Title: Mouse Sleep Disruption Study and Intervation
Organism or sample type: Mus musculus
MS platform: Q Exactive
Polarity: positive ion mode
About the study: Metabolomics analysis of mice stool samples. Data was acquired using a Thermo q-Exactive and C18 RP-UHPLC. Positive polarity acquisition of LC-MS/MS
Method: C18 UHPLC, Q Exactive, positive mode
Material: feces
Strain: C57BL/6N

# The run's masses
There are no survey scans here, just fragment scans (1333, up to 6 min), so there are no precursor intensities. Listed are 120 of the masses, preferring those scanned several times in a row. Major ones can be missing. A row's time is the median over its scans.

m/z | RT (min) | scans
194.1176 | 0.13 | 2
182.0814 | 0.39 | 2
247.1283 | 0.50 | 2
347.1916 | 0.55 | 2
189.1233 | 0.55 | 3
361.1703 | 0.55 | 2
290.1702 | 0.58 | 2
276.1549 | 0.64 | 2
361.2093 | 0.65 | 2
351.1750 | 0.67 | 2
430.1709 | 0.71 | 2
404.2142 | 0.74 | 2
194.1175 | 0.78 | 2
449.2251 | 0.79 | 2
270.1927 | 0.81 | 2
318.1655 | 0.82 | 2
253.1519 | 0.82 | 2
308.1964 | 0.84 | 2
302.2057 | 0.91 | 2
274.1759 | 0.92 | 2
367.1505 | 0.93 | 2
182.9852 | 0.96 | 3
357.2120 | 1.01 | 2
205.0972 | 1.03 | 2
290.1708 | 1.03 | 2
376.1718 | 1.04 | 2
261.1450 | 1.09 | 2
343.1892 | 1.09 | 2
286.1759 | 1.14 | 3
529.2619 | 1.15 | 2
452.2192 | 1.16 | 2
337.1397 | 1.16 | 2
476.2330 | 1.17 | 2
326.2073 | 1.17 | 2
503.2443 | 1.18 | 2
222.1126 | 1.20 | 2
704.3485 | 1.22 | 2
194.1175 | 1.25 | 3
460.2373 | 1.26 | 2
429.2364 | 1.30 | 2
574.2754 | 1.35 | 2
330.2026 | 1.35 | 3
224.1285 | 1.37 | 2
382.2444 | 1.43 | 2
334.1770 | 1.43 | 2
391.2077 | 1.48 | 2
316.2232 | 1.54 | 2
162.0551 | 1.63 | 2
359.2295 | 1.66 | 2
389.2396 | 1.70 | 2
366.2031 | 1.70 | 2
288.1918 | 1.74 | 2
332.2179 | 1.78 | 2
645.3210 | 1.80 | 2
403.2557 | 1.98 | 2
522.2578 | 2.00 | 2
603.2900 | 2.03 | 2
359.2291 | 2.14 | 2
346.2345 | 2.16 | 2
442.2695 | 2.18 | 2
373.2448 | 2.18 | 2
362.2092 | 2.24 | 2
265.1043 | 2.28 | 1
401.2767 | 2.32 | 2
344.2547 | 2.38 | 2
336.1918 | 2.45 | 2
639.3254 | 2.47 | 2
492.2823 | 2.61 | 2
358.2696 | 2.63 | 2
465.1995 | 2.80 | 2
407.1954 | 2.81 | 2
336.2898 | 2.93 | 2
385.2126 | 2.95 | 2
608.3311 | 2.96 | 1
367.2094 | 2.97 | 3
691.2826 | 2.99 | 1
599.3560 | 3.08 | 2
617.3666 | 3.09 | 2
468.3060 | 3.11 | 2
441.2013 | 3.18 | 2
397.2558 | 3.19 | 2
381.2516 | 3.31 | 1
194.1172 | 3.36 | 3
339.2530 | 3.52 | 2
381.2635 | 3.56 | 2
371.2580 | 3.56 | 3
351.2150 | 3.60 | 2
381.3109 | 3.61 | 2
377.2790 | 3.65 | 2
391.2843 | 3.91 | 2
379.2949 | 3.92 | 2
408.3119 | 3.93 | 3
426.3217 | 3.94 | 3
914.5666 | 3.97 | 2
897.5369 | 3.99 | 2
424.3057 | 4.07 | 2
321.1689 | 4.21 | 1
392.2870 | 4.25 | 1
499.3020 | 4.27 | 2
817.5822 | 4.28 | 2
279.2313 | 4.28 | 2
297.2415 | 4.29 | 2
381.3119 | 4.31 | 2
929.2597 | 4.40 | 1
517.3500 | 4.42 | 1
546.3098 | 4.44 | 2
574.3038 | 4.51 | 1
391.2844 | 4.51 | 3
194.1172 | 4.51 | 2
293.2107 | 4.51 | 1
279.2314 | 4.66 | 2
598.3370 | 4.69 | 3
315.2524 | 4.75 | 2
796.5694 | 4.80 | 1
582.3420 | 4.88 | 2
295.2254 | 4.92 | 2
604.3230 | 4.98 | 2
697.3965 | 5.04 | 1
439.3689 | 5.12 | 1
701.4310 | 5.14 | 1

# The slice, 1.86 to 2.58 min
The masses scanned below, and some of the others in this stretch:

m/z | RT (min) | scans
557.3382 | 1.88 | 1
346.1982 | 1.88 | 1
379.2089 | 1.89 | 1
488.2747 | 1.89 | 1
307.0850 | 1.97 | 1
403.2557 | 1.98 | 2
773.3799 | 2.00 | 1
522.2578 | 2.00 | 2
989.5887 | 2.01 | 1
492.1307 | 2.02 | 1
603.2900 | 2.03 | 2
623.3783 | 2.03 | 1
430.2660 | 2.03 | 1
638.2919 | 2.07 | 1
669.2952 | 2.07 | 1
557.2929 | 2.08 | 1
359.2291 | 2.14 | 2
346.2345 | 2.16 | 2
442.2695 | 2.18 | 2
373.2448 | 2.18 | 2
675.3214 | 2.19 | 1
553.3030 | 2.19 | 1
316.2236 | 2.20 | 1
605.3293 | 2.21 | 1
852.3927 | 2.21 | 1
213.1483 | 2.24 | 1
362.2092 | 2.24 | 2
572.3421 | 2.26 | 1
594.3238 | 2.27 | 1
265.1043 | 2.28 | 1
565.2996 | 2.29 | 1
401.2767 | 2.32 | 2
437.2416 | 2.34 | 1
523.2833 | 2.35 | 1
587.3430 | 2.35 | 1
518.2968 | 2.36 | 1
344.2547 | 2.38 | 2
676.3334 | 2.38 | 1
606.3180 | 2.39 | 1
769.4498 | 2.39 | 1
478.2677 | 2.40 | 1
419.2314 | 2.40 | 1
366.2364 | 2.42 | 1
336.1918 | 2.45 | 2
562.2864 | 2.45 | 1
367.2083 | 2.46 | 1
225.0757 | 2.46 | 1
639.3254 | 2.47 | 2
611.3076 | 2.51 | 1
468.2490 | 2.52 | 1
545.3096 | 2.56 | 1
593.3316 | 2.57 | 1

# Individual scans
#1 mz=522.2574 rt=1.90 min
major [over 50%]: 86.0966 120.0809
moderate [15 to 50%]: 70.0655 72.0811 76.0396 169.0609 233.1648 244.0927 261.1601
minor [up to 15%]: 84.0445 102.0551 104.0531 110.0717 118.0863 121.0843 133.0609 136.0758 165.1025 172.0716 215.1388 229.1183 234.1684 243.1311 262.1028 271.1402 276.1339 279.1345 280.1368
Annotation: Likely formula C24H35N5O8 ([M+H]+, ion C24H36N5O8+). Estimated probability 1.00. Likely class: Polypeptides.
Peaks:
  279.1345: C14H19N2O4+
  276.1339: C14H18N3O3+
  262.1028: C9H16N3O6+
  261.1601: C15H21N2O2+
  244.0927: C9H14N3O5+
  243.1311: C6H19N4O6+
  233.1648: C14H21N2O+
  229.1183: C10H17N2O4+
  215.1388: C10H19N2O3+
  172.0716: C6H10N3O3+
  169.0609: C7H9N2O3+
  165.1025: C9H13N2O+
  136.0758: C8H10NO+
  133.0609: C4H9N2O3+
  118.0863: C5H12NO2+
  110.0717: C5H8N3+
  102.0551: C4H8NO2+
  86.0966: C5H12N+
  84.0445: C4H6NO+
  76.0396: C2H6NO2+
  72.0811: C4H10N+
  70.0655: C4H8N+

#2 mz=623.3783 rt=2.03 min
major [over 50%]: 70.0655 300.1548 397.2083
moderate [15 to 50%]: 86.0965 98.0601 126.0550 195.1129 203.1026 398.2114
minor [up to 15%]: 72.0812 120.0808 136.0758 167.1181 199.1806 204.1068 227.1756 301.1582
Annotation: Likely formula C30H50N6O8 ([M+H]+, ion C30H51N6O8+). Estimated probability 0.96. Likely class: Polypeptides.
Peaks:
  397.2083: C18H29N4O6+
  300.1548: C13H22N3O5+
  227.1756: C12H23N2O2+
  203.1026: C8H15N2O4+
  199.1806: C11H23N2O+
  195.1129: C10H15N2O2+
  167.1181: C9H15N2O+
  136.0758: C8H10NO+
  126.0550: C6H8NO2+
  98.0601: C5H8NO+
  86.0965: C5H12N+
  70.0655: C4H8N+

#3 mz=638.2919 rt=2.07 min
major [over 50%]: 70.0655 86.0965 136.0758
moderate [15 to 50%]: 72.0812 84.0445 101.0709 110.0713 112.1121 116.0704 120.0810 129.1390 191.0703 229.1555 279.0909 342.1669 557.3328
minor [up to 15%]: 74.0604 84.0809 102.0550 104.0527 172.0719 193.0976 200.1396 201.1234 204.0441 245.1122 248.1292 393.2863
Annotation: Fragments with one fitting formula: 136.0758 C8H10NO+, 129.1390 C7H17N2+, 116.0704 C5H10NO2+, 112.1121 C7H14N+, 102.0550 C4H8NO2+, 101.0709 C4H9N2O+, 86.0965 C5H12N+, 84.0809 C5H10N+, 84.0445 C4H6NO+, 74.0604 C3H8NO+, 72.0812 C4H10N+, 70.0655 C4H8N+.

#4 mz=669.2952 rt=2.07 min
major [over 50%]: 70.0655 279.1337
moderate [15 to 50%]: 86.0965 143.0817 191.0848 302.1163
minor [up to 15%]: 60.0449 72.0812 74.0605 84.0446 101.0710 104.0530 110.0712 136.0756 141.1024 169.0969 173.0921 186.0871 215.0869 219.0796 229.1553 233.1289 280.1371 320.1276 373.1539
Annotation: Fragments with one fitting formula: 110.0712 C5H8N3+, 101.0710 C4H9N2O+, 86.0965 C5H12N+, 84.0446 C4H6NO+, 72.0812 C4H10N+, 70.0655 C4H8N+, 60.0449 C2H6NO+.

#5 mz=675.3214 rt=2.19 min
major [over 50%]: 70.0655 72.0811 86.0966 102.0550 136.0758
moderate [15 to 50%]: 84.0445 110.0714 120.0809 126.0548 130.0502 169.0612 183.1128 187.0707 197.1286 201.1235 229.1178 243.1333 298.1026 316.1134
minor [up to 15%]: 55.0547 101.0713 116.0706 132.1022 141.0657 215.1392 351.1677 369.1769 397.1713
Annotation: Fragments with one fitting formula: 141.0657 C6H9N2O2+, 136.0758 C8H10NO+, 132.1022 C6H14NO2+, 130.0502 C5H8NO3+, 116.0706 C5H10NO2+, 102.0550 C4H8NO2+, 101.0713 C4H9N2O+, 86.0966 C5H12N+, 84.0445 C4H6NO+, 72.0811 C4H10N+, 70.0655 C4H8N+, 55.0547 C4H7+.

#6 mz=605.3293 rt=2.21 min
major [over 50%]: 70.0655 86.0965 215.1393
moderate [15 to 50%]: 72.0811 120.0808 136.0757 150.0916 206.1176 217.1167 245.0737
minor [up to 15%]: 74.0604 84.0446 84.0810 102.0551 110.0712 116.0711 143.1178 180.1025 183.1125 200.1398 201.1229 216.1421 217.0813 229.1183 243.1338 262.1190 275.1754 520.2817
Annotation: Likely formula C29H44N6O8 ([M+H]+, ion C29H45N6O8+). This scan alone may not settle the call. Estimated probability 0.83.
Peaks:
  275.1754: C16H23N2O2+
  262.1190: C13H16N3O3+
  245.0737: C4H13N4O8+
  243.1338: C11H19N2O4+
  217.0813: C8H13N2O5+
  215.1393: C10H19N2O3+
  206.1176: C12H16NO2+
  201.1229: C9H17N2O3+
  200.1398: C9H18N3O2+
  183.1125: C9H15N2O2+
  180.1025: C10H14NO2+
  150.0916: C9H12NO+
  143.1178: C7H15N2O+
  136.0757: C8H10NO+
  116.0711: C5H10NO2+
  110.0712: C5H8N3+
  102.0551: C4H8NO2+
  86.0965: C5H12N+
  84.0810: C5H10N+
  84.0446: C4H6NO+
  74.0604: C3H8NO+
  72.0811: C4H10N+
  70.0655: C4H8N+

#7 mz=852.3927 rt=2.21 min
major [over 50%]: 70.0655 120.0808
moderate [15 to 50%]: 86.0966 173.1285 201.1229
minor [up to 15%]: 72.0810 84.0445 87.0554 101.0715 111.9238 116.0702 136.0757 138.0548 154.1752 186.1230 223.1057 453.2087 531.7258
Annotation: Ion formula probably C45H54N7O10+. Estimated probability 0.55.
Peaks:
  201.1229: C9H17N2O3+
  186.1230: C8H16N3O2+
  173.1285: C8H17N2O2+
  138.0548: C7H8NO2+
  136.0757: C8H10NO+
  116.0702: C5H10NO2+
  101.0715: C4H9N2O+
  87.0554: C3H7N2O+
  86.0966: C5H12N+
  84.0445: C4H6NO+
  72.0810: C4H10N+
  70.0655: C4H8N+

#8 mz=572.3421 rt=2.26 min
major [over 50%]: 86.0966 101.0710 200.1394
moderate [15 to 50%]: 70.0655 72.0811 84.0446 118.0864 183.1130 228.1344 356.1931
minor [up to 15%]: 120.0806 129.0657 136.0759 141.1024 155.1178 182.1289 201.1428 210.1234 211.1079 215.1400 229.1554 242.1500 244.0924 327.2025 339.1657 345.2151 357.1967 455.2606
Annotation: Likely formula C25H45N7O8 ([M+H]+, ion C25H46N7O8+). Estimated probability 0.97.
Peaks:
  455.2606: C20H35N6O6+
  356.1931: C15H26N5O5+
  339.1657: C15H23N4O5+
  244.0924: C9H14N3O5+
  242.1500: C11H20N3O3+
  229.1554: C11H21N2O3+
  228.1344: C10H18N3O3+
  215.1400: C10H19N2O3+
  211.1079: C10H15N2O3+
  210.1234: C10H16N3O2+
  200.1394: C9H18N3O2+
  183.1130: C9H15N2O2+
  182.1289: C9H16N3O+
  155.1178: C8H15N2O+
  141.1024: C7H13N2O+
  136.0759: C8H10NO+
  129.0657: C5H9N2O2+
  118.0864: C5H12NO2+
  101.0710: C4H9N2O+
  86.0966: C5H12N+
  84.0446: C4H6NO+
  72.0811: C4H10N+
  70.0655: C4H8N+

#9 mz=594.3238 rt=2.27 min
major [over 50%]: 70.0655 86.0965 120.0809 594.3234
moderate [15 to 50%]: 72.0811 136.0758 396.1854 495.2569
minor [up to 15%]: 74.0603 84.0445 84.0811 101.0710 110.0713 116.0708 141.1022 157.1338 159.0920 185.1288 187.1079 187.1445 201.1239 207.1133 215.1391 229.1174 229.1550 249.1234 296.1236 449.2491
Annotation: Comes out with scan 8, and the two masses fit one molecule, C25H45N7O8, as [M+H]+ there and [M+Na]+ here. That would make the ion C25H45N7NaO8+.
Peaks:
  594.3234: C25H45N7NaO8+ (precursor)
  495.2569: C22H35N6O7+
  249.1234: C13H17N2O3+
  215.1391: C10H19N2O3+
  187.1445: C9H19N2O2+
  187.1079: C8H15N2O3+
  185.1288: C9H17N2O2+
  159.0920: C10H11N2+
  157.1338: C8H17N2O+
  141.1022: C7H13N2O+
  136.0758: C8H10NO+
  116.0708: C5H10NO2+
  110.0713: C5H8N3+
  101.0710: C4H9N2O+
  86.0965: C5H12N+
  84.0811: C5H10N+
  84.0445: C4H6NO+
  74.0603: C3H8NO+
  72.0811: C4H10N+
  70.0655: C4H8N+

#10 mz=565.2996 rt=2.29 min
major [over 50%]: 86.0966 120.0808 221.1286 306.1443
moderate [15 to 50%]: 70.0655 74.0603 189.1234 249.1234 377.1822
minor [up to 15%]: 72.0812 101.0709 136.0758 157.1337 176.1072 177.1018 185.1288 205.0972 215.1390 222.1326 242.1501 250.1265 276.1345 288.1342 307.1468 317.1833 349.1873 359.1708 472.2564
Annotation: Likely formula C26H40N6O8 ([M+H]+, ion C26H41N6O8+). Estimated probability 0.94. Likely class: Polypeptides.
Peaks:
  472.2564: C24H34N5O5+
  377.1822: C18H25N4O5+
  306.1443: C15H20N3O4+
  288.1342: C15H18N3O3+
  276.1345: C14H18N3O3+
  249.1234: C13H17N2O3+
  242.1501: C11H20N3O3+
  221.1286: C12H17N2O2+
  215.1390: C10H19N2O3+
  205.0972: C11H13N2O2+
  189.1234: C8H17N2O3+
  185.1288: C9H17N2O2+
  177.1018: C10H13N2O+
  176.1072: C11H14NO+
  157.1337: C8H17N2O+
  136.0758: C8H10NO+
  101.0709: C4H9N2O+
  86.0966: C5H12N+
  74.0603: C3H8NO+
  72.0812: C4H10N+
  70.0655: C4H8N+

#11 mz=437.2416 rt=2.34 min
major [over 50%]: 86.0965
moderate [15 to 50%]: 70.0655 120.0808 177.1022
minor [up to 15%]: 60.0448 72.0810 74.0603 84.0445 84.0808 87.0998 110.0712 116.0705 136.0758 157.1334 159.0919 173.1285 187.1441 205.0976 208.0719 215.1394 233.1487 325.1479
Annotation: Likely formula C21H32N4O6 ([M+H]+, ion C21H33N4O6+). Estimated probability 0.91. Likely class: Polypeptides.
Peaks:
  233.1487: C10H21N2O4+
  215.1394: C10H19N2O3+
  205.0976: C11H13N2O2+
  187.1441: C9H19N2O2+
  177.1022: C10H13N2O+
  173.1285: C8H17N2O2+
  159.0919: C10H11N2+
  157.1334: C8H17N2O+
  136.0758: C8H10NO+
  116.0705: C5H10NO2+
  110.0712: C5H8N3+
  86.0965: C5H12N+
  72.0810: C4H10N+
  70.0655: C4H8N+
  60.0448: C2H6NO+

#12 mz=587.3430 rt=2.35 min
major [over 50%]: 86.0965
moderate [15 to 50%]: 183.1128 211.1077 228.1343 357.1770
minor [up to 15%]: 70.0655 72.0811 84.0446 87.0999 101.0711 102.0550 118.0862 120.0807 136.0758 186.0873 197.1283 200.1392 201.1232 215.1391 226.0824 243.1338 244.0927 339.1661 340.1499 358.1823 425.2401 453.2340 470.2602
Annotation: Likely formula C26H46N6O9 ([M+H]+, ion C26H47N6O9+). Estimated probability 0.99. Likely class: Polypeptides.
Peaks:
  470.2602: C21H36N5O7+
  453.2340: C21H33N4O7+
  425.2401: C20H33N4O6+
  357.1770: C15H25N4O6+
  340.1499: C15H22N3O6+
  244.0927: C9H14N3O5+
  243.1338: C11H19N2O4+
  228.1343: C10H18N3O3+
  226.0824: C9H12N3O4+
  215.1391: C10H19N2O3+
  211.1077: C10H15N2O3+
  201.1232: C9H17N2O3+
  200.1392: C9H18N3O2+
  197.1283: C10H17N2O2+
  186.0873: C7H12N3O3+
  183.1128: C9H15N2O2+
  136.0758: C8H10NO+
  118.0862: C5H12NO2+
  102.0550: C4H8NO2+
  101.0711: C4H9N2O+
  86.0965: C5H12N+
  84.0446: C4H6NO+
  72.0811: C4H10N+
  70.0655: C4H8N+

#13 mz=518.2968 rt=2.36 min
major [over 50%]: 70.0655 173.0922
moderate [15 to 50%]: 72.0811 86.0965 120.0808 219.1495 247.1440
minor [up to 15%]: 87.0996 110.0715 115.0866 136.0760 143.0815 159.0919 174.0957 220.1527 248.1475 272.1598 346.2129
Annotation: Likely formula C26H39N5O6 ([M+H]+, ion C26H40N5O6+). Estimated probability 0.99. Likely class: Polypeptides.
Ranked candidates for C26H39N5O6 [M+H]+:
  CC(C)C(NC(=O)C(N)Cc1ccccc1)C(=O)NC(C(=O)N1CCCC1C(=O)NCC(=O)O)C(C)C (in silico) 15%
  not listed 85%
Peaks:
  272.1598: C12H22N3O4+
  247.1440: C14H19N2O2+
  219.1495: C13H19N2O+
  173.0922: C7H13N2O3+
  115.0866: C5H11N2O+
  86.0965: C5H12N+
  72.0811: C4H10N+
  70.0655: C4H8N+

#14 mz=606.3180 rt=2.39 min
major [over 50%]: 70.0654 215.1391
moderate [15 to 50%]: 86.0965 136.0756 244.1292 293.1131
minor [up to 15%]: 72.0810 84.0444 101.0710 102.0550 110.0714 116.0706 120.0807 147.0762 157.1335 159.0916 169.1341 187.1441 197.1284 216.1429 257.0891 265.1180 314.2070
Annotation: Composition C29H44N5O9+; not identified further. Estimated probability 0.98. Likely class: Polypeptides.
Peaks:
  314.2070: C15H28N3O4+
  293.1131: C14H17N2O5+
  265.1180: C13H17N2O4+
  244.1292: C10H18N3O4+
  215.1391: C10H19N2O3+
  187.1441: C9H19N2O2+
  169.1341: C9H17N2O+
  147.0762: C5H11N2O3+
  136.0756: C8H10NO+
  116.0706: C5H10NO2+
  110.0714: C5H8N3+
  101.0710: C4H9N2O+
  86.0965: C5H12N+
  84.0444: C4H6NO+
  72.0810: C4H10N+
  70.0654: C4H8N+

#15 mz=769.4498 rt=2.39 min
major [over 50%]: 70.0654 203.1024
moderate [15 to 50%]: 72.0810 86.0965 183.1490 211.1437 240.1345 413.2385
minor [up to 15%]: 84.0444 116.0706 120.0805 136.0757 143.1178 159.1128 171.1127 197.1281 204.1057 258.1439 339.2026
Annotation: Likely formula C35H60N8O11 ([M+H]+, ion C35H61N8O11+). Estimated probability 0.91. Likely class: Polypeptides.
Peaks:
  258.1439: C11H20N3O4+
  240.1345: C11H18N3O3+
  211.1437: C11H19N2O2+
  203.1024: C8H15N2O4+
  197.1281: C10H17N2O2+
  183.1490: C10H19N2O+
  171.1127: C8H15N2O2+
  159.1128: C7H15N2O2+
  143.1178: C7H15N2O+
  136.0757: C8H10NO+
  116.0706: C5H10NO2+
  86.0965: C5H12N+
  84.0444: C4H6NO+
  72.0810: C4H10N+
  70.0654: C4H8N+

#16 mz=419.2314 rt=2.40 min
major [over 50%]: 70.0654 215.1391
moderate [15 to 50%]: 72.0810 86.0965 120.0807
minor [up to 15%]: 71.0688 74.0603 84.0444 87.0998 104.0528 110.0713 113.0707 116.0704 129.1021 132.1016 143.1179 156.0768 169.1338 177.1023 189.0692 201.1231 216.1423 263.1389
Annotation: Comes out with scan 11, and the two masses fit one molecule, C21H32N4O6, as [M+H]+ there and [M+H-H2O]+ here. The ion is then C21H31N4O5+.
Ranked candidates for C21H30N4O5 [M+H]+:
  CC(C)C(NC(=O)C1CCCN1C(=O)C(Cc1ccccc1)NC(=O)CN)C(=O)O (in silico) 22%
  not listed 78%
Peaks:
  263.1389: C14H19N2O3+
  215.1391: C10H19N2O3+
  189.0692: C15H9+
  177.1023: C10H13N2O+
  156.0768: C6H10N3O2+
  143.1179: C7H15N2O+
  116.0704: C5H10NO2+
  113.0707: C5H9N2O+
  110.0713: C5H8N3+
  86.0965: C5H12N+
  72.0810: C4H10N+
  70.0654: C4H8N+

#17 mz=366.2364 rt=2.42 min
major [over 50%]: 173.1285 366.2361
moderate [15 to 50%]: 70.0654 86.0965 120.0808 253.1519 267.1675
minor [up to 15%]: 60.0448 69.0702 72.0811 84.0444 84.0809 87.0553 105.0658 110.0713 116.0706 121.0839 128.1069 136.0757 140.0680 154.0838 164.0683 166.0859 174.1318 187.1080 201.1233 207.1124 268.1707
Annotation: Likely formula C17H33N3O4 ([M+Na]+, ion C17H33N3NaO4+). Estimated probability 0.96.
Peaks:
  366.2361: C17H33N3NaO4+ (precursor)
  267.1675: C12H24N2NaO3+
  253.1519: C11H22N2NaO3+
  201.1233: C9H17N2O3+
  187.1080: C8H15N2O3+
  173.1285: C8H17N2O2+
  166.0859: C9H12NO2+
  164.0683: C7H11NNaO2+
  154.0838: C6H13NNaO2+
  140.0680: C5H11NNaO2+
  136.0757: C8H10NO+
  128.1069: C7H14NO+
  116.0706: C5H10NO2+
  110.0713: C5H8N3+
  105.0658: C3H9N2O2+
  87.0553: C3H7N2O+
  86.0965: C5H12N+
  84.0809: C5H10N+
  84.0444: C4H6NO+
  72.0811: C4H10N+
  70.0654: C4H8N+
  69.0702: C5H9+
  60.0448: C2H6NO+

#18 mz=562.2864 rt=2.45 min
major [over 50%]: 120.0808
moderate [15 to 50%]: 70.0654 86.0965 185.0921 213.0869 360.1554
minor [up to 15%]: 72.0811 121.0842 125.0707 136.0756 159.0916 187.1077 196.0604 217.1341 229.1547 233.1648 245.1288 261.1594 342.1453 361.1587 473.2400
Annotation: Likely formula C27H39N5O8 ([M+H]+, ion C27H40N5O8+). Estimated probability 0.97. Likely class: Polypeptides.
Peaks:
  473.2400: C24H33N4O6+
  360.1554: C18H22N3O5+
  233.1648: C14H21N2O+
  217.1341: C13H17N2O+
  213.0869: C9H13N2O4+
  196.0604: C9H10NO4+
  185.0921: C8H13N2O3+
  159.0916: C10H11N2+
  86.0965: C5H12N+
  72.0811: C4H10N+
  70.0654: C4H8N+

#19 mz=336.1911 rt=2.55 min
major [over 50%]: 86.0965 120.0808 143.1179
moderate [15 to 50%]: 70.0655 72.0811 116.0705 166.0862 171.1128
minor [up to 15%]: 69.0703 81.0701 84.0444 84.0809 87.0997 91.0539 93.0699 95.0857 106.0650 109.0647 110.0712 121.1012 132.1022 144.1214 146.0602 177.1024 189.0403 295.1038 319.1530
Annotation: Likely formula C17H25N3O4 ([M+H]+, ion C17H26N3O4+). Estimated probability 0.94.
Ranked candidates for C17H25N3O4 [M+H]+:
  Gly-Ile-Phe, CCC(C)C(NC(=O)CN)C(=O)NC(Cc1ccccc1)C(=O)O 22%
  Gly-Leu-Phe, CC(C)CC(NC(=O)CN)C(=O)NC(Cc1ccccc1)C(=O)O 19%
  not listed 59%
Peaks:
  177.1024: C10H13N2O+
  171.1128: C8H15N2O2+
  166.0862: C9H12NO2+
  146.0602: C9H8NO+
  143.1179: C7H15N2O+
  132.1022: C6H14NO2+
  121.1012: C9H13+
  116.0705: C5H10NO2+
  109.0647: C7H9O+
  91.0539: C7H7+
  86.0965: C5H12N+
  84.0809: C5H10N+
  84.0444: C4H6NO+
  81.0701: C6H9+
  72.0811: C4H10N+
  70.0655: C4H8N+

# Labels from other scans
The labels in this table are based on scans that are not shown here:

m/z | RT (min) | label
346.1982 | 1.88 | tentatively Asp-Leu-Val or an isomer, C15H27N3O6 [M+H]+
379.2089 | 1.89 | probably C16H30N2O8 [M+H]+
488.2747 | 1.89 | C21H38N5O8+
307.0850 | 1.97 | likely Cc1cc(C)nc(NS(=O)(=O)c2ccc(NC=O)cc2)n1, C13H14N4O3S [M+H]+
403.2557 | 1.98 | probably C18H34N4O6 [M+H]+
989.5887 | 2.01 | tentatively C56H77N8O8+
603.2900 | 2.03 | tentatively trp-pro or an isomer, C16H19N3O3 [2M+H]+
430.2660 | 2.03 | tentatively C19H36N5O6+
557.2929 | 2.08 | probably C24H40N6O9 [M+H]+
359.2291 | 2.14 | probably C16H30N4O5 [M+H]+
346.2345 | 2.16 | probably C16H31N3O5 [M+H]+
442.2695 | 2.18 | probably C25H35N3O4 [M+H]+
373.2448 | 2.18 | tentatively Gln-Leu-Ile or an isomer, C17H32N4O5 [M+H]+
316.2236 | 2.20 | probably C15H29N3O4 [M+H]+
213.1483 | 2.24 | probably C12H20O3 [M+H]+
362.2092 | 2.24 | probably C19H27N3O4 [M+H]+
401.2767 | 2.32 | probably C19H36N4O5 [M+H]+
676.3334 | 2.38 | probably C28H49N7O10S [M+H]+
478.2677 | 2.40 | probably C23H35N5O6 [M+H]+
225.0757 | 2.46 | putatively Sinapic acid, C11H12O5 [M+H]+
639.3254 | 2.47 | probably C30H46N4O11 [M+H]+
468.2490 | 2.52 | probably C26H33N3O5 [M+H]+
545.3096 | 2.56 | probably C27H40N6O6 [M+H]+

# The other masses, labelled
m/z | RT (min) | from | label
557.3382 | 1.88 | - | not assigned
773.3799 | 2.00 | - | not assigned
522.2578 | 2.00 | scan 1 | probably C24H35N5O8 [M+H]+
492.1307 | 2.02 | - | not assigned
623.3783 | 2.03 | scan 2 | probably C30H50N6O8 [M+H]+
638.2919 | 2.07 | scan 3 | not assigned
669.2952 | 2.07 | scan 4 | not assigned
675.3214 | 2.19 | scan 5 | not assigned
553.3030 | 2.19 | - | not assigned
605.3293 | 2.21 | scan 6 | probably C29H44N6O8 [M+H]+
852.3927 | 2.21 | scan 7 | tentatively C45H54N7O10+
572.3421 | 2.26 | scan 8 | probably C25H45N7O8 [M+H]+
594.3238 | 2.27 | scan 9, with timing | probably [M+Na]+ of the molecule that gives 572.3421 (C25H45N7O8)
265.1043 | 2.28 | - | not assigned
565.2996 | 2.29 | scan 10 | probably C26H40N6O8 [M+H]+
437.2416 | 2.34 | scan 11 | probably C21H32N4O6 [M+H]+
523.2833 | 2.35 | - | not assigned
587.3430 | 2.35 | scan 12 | probably C26H46N6O9 [M+H]+
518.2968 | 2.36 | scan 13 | probably C26H39N5O6 [M+H]+
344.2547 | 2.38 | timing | probably [M+H]+ of the molecule that gives 366.2364 (C17H33N3O4)
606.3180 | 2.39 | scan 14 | C29H44N5O9+
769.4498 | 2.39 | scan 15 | probably C35H60N8O11 [M+H]+
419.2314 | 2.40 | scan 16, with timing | probably [M+H-H2O]+ of the molecule that gives 437.2416 (C21H32N4O6)
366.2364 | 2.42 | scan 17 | probably C17H33N3O4 [M+Na]+
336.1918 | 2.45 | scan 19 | probably C17H25N3O4 [M+H]+
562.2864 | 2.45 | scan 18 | probably C27H39N5O8 [M+H]+
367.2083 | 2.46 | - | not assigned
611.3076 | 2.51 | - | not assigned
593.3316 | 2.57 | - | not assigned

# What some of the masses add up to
- At 2.26 min, 2 masses probably come from one molecule, C25H45N7O8: 572.3421 [M+H]+ and 594.3238 [M+Na]+.
- At 2.34 min, 2 masses probably come from one molecule, C21H32N4O6: 437.2416 [M+H]+ and 419.2314 [M+H-H2O]+.
- At 2.42 min, 2 masses probably come from one molecule, C17H33N3O4: 366.2364 [M+Na]+ and 344.2547 [M+H]+.